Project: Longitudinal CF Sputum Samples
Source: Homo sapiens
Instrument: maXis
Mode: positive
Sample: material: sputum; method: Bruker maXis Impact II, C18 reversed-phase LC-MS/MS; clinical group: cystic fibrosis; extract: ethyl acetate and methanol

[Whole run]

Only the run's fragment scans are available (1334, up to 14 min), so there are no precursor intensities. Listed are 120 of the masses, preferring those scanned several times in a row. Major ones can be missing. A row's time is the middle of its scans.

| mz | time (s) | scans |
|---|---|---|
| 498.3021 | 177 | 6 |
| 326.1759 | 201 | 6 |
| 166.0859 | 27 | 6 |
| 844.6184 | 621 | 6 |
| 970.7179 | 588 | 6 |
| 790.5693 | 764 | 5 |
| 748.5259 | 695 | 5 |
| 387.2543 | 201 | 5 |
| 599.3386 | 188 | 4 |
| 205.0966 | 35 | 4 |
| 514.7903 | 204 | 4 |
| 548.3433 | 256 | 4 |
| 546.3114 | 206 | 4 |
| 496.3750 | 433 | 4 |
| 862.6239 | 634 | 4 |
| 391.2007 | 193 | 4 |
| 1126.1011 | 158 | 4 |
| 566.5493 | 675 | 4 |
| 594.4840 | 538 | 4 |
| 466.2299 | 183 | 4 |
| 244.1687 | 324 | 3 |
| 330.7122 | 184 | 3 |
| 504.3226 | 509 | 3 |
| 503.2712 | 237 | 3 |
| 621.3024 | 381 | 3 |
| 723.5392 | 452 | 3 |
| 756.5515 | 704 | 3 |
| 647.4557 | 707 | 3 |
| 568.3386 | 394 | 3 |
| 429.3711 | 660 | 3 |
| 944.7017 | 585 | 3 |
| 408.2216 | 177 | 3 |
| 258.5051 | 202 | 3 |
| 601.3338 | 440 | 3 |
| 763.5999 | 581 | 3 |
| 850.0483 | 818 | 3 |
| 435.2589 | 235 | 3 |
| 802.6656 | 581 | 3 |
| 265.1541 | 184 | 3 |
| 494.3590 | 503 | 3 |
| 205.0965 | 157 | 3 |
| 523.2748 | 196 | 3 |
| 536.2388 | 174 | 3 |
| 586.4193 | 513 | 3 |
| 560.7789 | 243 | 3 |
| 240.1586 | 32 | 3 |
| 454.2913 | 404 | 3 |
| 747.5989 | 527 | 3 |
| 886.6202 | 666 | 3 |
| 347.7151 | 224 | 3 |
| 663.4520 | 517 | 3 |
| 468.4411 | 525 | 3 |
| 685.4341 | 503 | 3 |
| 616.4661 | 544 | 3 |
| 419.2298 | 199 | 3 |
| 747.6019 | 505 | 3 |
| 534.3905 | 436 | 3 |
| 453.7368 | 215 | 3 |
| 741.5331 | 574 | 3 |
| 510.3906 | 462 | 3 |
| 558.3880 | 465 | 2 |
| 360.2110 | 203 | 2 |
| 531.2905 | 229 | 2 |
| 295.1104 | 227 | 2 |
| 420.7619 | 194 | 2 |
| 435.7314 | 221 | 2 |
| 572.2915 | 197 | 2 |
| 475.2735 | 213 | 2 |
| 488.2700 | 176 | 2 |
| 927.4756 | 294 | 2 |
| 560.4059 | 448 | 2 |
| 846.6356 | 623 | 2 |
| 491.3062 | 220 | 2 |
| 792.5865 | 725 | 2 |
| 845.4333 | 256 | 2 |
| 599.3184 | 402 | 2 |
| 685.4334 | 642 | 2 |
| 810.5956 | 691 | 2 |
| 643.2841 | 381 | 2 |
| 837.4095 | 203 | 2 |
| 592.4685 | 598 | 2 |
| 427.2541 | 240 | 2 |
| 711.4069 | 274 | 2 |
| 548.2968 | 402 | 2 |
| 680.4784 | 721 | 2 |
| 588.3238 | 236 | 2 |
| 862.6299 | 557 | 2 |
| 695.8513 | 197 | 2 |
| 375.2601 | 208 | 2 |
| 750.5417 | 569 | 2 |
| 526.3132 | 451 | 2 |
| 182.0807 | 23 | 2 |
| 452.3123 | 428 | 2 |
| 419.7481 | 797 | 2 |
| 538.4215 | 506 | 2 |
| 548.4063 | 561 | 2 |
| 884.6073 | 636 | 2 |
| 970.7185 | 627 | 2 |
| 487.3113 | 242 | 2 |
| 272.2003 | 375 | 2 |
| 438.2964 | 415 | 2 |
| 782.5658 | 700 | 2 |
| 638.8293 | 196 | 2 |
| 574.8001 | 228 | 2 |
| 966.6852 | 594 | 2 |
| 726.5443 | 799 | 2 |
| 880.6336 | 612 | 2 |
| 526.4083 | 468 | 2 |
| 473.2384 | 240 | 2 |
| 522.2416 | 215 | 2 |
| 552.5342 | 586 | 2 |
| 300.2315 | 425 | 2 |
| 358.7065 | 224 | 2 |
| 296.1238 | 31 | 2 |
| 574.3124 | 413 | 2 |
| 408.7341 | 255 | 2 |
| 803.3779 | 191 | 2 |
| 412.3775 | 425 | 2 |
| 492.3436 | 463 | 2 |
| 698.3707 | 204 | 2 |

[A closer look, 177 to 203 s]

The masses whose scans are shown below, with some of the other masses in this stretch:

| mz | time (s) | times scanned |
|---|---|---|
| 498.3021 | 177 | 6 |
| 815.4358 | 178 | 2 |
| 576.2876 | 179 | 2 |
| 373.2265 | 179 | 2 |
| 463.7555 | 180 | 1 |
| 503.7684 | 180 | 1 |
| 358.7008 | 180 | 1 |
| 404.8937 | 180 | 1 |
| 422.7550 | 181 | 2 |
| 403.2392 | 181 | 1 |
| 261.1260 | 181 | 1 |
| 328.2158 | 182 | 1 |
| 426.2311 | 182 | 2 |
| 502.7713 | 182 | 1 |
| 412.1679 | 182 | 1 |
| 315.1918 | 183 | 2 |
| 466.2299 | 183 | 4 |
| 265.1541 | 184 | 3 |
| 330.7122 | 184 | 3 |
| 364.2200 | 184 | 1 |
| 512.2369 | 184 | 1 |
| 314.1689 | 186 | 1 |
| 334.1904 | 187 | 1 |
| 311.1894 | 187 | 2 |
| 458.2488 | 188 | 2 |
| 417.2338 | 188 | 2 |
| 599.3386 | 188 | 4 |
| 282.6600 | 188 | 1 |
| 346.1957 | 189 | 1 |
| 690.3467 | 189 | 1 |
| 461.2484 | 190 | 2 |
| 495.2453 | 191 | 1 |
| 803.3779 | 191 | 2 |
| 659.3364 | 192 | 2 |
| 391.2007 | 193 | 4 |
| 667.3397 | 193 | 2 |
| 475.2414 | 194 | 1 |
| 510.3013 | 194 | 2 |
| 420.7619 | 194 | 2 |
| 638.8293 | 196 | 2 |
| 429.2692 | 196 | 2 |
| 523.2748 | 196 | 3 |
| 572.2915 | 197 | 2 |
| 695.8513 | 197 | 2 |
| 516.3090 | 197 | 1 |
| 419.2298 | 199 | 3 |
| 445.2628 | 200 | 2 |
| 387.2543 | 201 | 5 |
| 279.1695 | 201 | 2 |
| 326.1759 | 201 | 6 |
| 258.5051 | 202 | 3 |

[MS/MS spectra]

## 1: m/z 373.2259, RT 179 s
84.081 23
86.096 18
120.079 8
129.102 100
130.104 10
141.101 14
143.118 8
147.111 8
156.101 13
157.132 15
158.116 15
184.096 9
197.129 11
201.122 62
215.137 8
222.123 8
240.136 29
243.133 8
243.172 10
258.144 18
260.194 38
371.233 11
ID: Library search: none. Formula: undetermined. By mass alone: 143.118 C7H15N2O+, 129.102 C6H13N2O+, 86.096 C5H12N+, 84.081 C5H10N+. Commonly read as 86.096 (leucine or isoleucine immonium), 84.081 (lysine or pipecolate immonium), though other structures fit.

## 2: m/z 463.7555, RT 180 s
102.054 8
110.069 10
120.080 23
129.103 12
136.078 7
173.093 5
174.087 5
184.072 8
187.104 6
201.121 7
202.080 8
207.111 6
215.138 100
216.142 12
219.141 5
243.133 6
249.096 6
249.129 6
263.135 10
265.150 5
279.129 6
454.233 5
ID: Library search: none. Formula: undetermined. By mass alone: 174.087 C6H12N3O3+, 120.080 C8H10N+. Commonly read as 120.080 (phenylalanine immonium), though other structures fit.

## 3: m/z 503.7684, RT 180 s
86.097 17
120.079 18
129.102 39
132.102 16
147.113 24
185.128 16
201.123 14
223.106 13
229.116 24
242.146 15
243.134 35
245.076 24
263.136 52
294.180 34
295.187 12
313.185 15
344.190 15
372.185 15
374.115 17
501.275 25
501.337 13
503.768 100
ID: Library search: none. Formula: undetermined. By mass alone: 147.113 C6H15N2O2+, 132.102 C6H14NO2+, 129.102 C6H13N2O+.

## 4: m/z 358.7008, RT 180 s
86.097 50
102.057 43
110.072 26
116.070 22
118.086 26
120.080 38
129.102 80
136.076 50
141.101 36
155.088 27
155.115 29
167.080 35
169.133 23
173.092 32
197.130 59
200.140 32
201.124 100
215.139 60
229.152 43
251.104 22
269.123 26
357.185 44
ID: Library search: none. Formula: undetermined. By mass alone: 136.076 C8H10NO+, 120.080 C8H10N+, 118.086 C5H12NO2+, 86.097 C5H12N+. Commonly read as 136.076 (tyrosine immonium), 120.080 (phenylalanine immonium), 86.097 (leucine or isoleucine immonium), though other structures fit.

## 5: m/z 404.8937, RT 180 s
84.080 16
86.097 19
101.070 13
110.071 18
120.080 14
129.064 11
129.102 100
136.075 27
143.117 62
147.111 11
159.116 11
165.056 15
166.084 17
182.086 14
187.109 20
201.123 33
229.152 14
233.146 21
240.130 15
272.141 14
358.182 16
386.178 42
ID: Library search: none. Formula: undetermined. By mass alone: 129.102 C6H13N2O+, 110.071 C5H8N3+, 86.097 C5H12N+, 84.080 C5H10N+. Commonly read as 110.071 (histidine immonium), 86.097 (leucine or isoleucine immonium), 84.080 (lysine or pipecolate immonium), though other structures fit.

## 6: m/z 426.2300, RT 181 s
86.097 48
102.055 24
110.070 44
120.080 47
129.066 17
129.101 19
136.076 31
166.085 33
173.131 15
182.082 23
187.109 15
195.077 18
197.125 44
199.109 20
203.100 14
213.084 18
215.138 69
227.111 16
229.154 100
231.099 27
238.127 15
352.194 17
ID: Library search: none. Formula: undetermined. By mass alone: 129.066 C5H9N2O2+, 120.080 C8H10N+, 102.055 C4H8NO2+, 86.097 C5H12N+. Commonly read as 120.080 (phenylalanine immonium), 86.097 (leucine or isoleucine immonium), though other structures fit.

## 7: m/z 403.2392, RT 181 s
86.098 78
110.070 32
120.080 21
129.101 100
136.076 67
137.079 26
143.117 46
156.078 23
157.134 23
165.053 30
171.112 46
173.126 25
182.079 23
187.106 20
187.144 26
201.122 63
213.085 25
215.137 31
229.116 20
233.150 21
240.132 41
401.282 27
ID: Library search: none. Formula: undetermined. By mass alone: 143.117 C7H15N2O+, 136.076 C8H10NO+, 120.080 C8H10N+. Commonly read as 136.076 (tyrosine immonium), 120.080 (phenylalanine immonium), though other structures fit.

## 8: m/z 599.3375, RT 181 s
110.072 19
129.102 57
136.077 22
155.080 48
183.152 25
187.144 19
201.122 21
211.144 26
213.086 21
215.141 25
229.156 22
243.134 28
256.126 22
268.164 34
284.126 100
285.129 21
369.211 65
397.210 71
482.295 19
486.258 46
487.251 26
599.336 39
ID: C27H47N6O9+; most likely C27H46N6O9 as [M+H]+. No structure assigned. Confidence 0.78.
Peak formulas, by exact mass:
- 129.102 C6H13N2O+
- 155.080 C5H9N5O+•
- 187.144 C9H19N2O2+
- 211.144 C11H19N2O2+
- 213.086 C9H13N2O4+
- 215.141 C13H17N3+•
- 284.126 C15H16N4O2+•
- 397.210 C20H31NO7+•
- 482.295 C23H40N5O6+ (C4H7NO3 lost)
- 486.258 C26H36N3O6+
- 487.251 C20H35N6O8+ (C7H12O lost)
- 599.336 C27H47N6O9+ precursor

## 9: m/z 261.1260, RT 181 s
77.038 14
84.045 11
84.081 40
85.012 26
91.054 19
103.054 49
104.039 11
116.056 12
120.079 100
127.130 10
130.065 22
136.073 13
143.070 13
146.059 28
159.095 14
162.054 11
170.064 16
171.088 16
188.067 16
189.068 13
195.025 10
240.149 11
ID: Tentative composition C11H21N2O3S+. This spectrum alone may not be enough to confirm it.

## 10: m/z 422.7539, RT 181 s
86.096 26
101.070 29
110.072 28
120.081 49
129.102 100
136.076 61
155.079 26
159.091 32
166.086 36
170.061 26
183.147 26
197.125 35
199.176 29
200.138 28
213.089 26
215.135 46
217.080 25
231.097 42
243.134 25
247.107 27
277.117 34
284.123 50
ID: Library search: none. Formula: undetermined. By mass alone: 159.091 C10H11N2+, 129.102 C6H13N2O+, 101.070 C4H9N2O+, 86.096 C5H12N+. Commonly read as 159.091 (tryptophan immonium), 86.096 (leucine or isoleucine immonium), though other structures fit.

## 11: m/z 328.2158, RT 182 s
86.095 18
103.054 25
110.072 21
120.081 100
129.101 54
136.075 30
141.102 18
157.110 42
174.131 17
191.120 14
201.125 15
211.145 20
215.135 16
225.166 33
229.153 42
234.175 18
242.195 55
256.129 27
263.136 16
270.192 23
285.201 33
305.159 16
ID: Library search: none. Formula: undetermined. By mass alone: 141.102 C7H13N2O+, 120.081 C8H10N+, 103.054 C8H7+. Commonly read as 120.081 (phenylalanine immonium), though other structures fit.

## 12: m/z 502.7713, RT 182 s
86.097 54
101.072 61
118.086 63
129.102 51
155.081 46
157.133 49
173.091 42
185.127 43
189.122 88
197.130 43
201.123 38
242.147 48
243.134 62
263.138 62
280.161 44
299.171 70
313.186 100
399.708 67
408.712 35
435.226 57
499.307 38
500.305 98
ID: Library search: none. Formula: undetermined. By mass alone: 173.091 C7H13N2O3+, 157.133 C8H17N2O+, 155.081 C7H11N2O2+, 129.102 C6H13N2O+, 118.086 C5H12NO2+.

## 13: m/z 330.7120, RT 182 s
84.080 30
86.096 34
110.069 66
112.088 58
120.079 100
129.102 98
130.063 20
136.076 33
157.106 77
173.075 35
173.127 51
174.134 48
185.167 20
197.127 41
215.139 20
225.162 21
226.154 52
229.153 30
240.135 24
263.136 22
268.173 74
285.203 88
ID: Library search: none. Formula: undetermined. By mass alone: 129.102 C6H13N2O+, 86.096 C5H12N+, 84.080 C5H10N+. Commonly read as 86.096 (leucine or isoleucine immonium), 84.080 (lysine or pipecolate immonium), though other structures fit.

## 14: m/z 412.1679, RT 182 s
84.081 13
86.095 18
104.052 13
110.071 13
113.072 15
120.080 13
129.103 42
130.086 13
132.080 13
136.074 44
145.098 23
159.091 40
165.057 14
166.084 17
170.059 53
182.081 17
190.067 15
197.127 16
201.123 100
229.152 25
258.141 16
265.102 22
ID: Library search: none. Formula: undetermined. By mass alone: 159.091 C10H11N2+, 130.086 C6H12NO2+, 120.080 C8H10N+, 110.071 C5H8N3+, 84.081 C5H10N+. Commonly read as 159.091 (tryptophan immonium), though other structures fit.

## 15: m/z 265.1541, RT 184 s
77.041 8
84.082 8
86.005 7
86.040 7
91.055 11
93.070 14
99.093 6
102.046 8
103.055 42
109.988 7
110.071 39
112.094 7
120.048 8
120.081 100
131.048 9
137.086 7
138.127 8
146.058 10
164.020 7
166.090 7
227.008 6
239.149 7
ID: C14H21N2O3+; most likely C14H20N2O3 as [M+H]+. No structure assigned. Confidence 0.92.
Peak formulas, by exact mass:
- 91.055 C7H7+ (C7H14N2O3 lost)
- 93.070 C7H9+ (C7H12N2O3 lost)
- 103.055 C8H7+ (C6H14N2O3 lost)
- 109.988 C4NO3+ (C10H21N lost)
- 120.081 C8H10N+ (C6H11NO3 lost)
- 138.127 C9H16N+ (C5H5NO3 lost)

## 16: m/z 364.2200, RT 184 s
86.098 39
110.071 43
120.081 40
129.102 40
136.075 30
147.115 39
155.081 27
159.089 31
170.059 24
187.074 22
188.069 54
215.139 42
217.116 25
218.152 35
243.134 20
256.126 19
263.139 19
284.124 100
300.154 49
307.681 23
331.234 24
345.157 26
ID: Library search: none. Formula: undetermined. By mass alone: 129.102 C6H13N2O+, 110.071 C5H8N3+. Commonly read as 110.071 (histidine immonium), though other structures fit.

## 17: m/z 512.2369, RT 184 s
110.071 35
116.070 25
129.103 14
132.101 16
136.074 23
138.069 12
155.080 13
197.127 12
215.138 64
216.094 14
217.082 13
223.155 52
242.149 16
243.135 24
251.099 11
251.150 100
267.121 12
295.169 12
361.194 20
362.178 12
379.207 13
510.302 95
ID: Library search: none. Formula: undetermined. By mass alone: 116.070 C5H10NO2+, 110.071 C5H8N3+. Commonly read as 110.071 (histidine immonium), though other structures fit.

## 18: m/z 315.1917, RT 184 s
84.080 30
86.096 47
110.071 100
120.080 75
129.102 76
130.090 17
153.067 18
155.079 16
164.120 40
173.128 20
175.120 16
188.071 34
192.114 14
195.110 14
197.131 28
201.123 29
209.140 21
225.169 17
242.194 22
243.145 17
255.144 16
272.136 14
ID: Tentative composition C15H27N2O5+. A better scan would help confirm this.

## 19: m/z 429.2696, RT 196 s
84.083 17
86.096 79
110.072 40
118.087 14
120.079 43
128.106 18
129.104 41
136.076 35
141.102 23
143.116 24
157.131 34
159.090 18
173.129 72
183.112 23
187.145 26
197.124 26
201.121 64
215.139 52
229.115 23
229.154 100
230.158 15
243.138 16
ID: The ion is C20H37N4O6+. Confidence 0.99.
Peak formulas, by exact mass:
- 86.096 C5H12N+
- 110.072 C5H8N3+
- 128.106 C7H14NO+
- 136.076 C8H10NO+
- 141.102 C7H13N2O+
- 173.129 C8H17N2O2+
- 183.112 C9H15N2O2+
- 197.124 C5H17N4O4+
- 215.139 C10H19N2O3+
- 229.115 C5H17N4O6+
- 229.154 C11H21N2O3+

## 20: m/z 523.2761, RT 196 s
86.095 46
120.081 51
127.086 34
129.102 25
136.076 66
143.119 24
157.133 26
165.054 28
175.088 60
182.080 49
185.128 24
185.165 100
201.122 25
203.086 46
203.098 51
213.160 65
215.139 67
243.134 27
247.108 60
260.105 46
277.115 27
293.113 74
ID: C25H39N4O8+; most likely C25H38N4O8 as [M+H]+. No structure assigned. Confidence 0.91. Likely class: Polypeptides.
Peak formulas, by exact mass:
- 86.095 C5H12N+
- 120.081 C8H10N+
- 127.086 C6H11N2O+
- 129.102 C6H13N2O+
- 143.119 C7H15N2O+
- 157.133 C8H17N2O+
- 165.054 C9H9O3+
- 182.080 C9H12NO3+
- 185.128 C9H17N2O2+
- 185.165 C10H21N2O+
- 201.122 C9H17N2O3+
- 203.086 C16H11+
- 213.160 C11H21N2O2+
- 215.139 C10H19N2O3+
- 247.108 C13H15N2O3+
- 260.105 C16H12N4+•
- 293.113 C14H17N2O5+

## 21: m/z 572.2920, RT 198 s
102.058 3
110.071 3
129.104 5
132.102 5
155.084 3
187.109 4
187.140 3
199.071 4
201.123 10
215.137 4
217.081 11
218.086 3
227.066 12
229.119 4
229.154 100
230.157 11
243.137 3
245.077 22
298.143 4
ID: The ion is C25H42N5O10+. Confidence 0.99.
Peak formulas, by exact mass:
- 132.102 C6H14NO2+
- 199.071 C8H11N2O4+
- 201.123 C9H17N2O3+
- 217.081 C8H13N2O5+
- 227.066 C9H11N2O5+
- 229.154 C11H21N2O3+
- 245.077 C9H13N2O6+

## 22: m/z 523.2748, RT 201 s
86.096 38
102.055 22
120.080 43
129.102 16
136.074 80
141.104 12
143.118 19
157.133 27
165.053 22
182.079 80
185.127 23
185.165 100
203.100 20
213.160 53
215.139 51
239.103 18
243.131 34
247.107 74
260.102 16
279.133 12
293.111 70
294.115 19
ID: C25H39N4O8+; most likely C25H38N4O8 as [M+H]+. No structure assigned. Confidence 0.94. Likely class: Polypeptides.
Peak formulas, by exact mass:
- 86.096 C5H12N+
- 102.055 C4H8NO2+
- 120.080 C8H10N+
- 129.102 C6H13N2O+
- 136.074 C8H10NO+
- 143.118 C7H15N2O+
- 157.133 C8H17N2O+
- 165.053 C9H9O3+
- 182.079 C7H10N4O2+•
- 185.165 C10H21N2O+
- 213.160 C11H21N2O2+
- 215.139 C10H19N2O3+
- 239.103 C11H15N2O4+
- 247.107 C13H15N2O3+
- 260.102 C13H14N3O3+
- 279.133 C14H19N2O4+

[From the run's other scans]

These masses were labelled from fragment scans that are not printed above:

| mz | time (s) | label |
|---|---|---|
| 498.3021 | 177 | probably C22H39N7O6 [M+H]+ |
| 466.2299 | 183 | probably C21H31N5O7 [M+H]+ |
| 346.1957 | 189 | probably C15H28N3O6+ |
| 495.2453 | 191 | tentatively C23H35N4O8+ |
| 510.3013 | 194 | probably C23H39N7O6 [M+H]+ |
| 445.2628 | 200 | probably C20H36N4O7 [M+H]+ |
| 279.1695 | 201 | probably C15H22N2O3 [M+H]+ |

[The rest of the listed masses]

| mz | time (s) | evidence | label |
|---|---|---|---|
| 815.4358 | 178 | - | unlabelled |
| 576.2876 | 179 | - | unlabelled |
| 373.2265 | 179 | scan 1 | unlabelled |
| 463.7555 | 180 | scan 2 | unlabelled |
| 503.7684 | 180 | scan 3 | unlabelled |
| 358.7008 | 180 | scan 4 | unlabelled |
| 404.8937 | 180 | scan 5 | unlabelled |
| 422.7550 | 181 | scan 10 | unlabelled |
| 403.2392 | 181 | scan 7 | unlabelled |
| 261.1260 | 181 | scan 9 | tentatively C11H21N2O3S+ |
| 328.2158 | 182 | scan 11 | unlabelled |
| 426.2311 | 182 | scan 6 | unlabelled |
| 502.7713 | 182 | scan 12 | unlabelled |
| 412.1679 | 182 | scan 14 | unlabelled |
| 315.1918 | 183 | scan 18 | tentatively C15H27N2O5+ |
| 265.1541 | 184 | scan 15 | probably C14H20N2O3 [M+H]+ |
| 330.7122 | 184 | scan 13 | unlabelled |
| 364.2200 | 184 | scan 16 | unlabelled |
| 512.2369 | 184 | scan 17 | unlabelled |
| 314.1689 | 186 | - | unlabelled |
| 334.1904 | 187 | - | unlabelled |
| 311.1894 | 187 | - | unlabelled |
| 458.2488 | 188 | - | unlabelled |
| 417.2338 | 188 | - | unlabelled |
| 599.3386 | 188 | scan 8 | probably C27H46N6O9 [M+H]+ |
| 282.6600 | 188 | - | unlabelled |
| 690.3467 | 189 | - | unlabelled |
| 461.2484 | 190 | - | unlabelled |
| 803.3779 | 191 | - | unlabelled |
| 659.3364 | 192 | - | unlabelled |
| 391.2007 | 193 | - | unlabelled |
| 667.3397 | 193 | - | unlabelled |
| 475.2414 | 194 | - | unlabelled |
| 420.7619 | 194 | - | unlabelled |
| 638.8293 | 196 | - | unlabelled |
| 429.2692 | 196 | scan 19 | C20H37N4O6+ |
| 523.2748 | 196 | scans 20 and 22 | probably C25H38N4O8 [M+H]+ |
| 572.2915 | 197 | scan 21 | C25H42N5O10+ |
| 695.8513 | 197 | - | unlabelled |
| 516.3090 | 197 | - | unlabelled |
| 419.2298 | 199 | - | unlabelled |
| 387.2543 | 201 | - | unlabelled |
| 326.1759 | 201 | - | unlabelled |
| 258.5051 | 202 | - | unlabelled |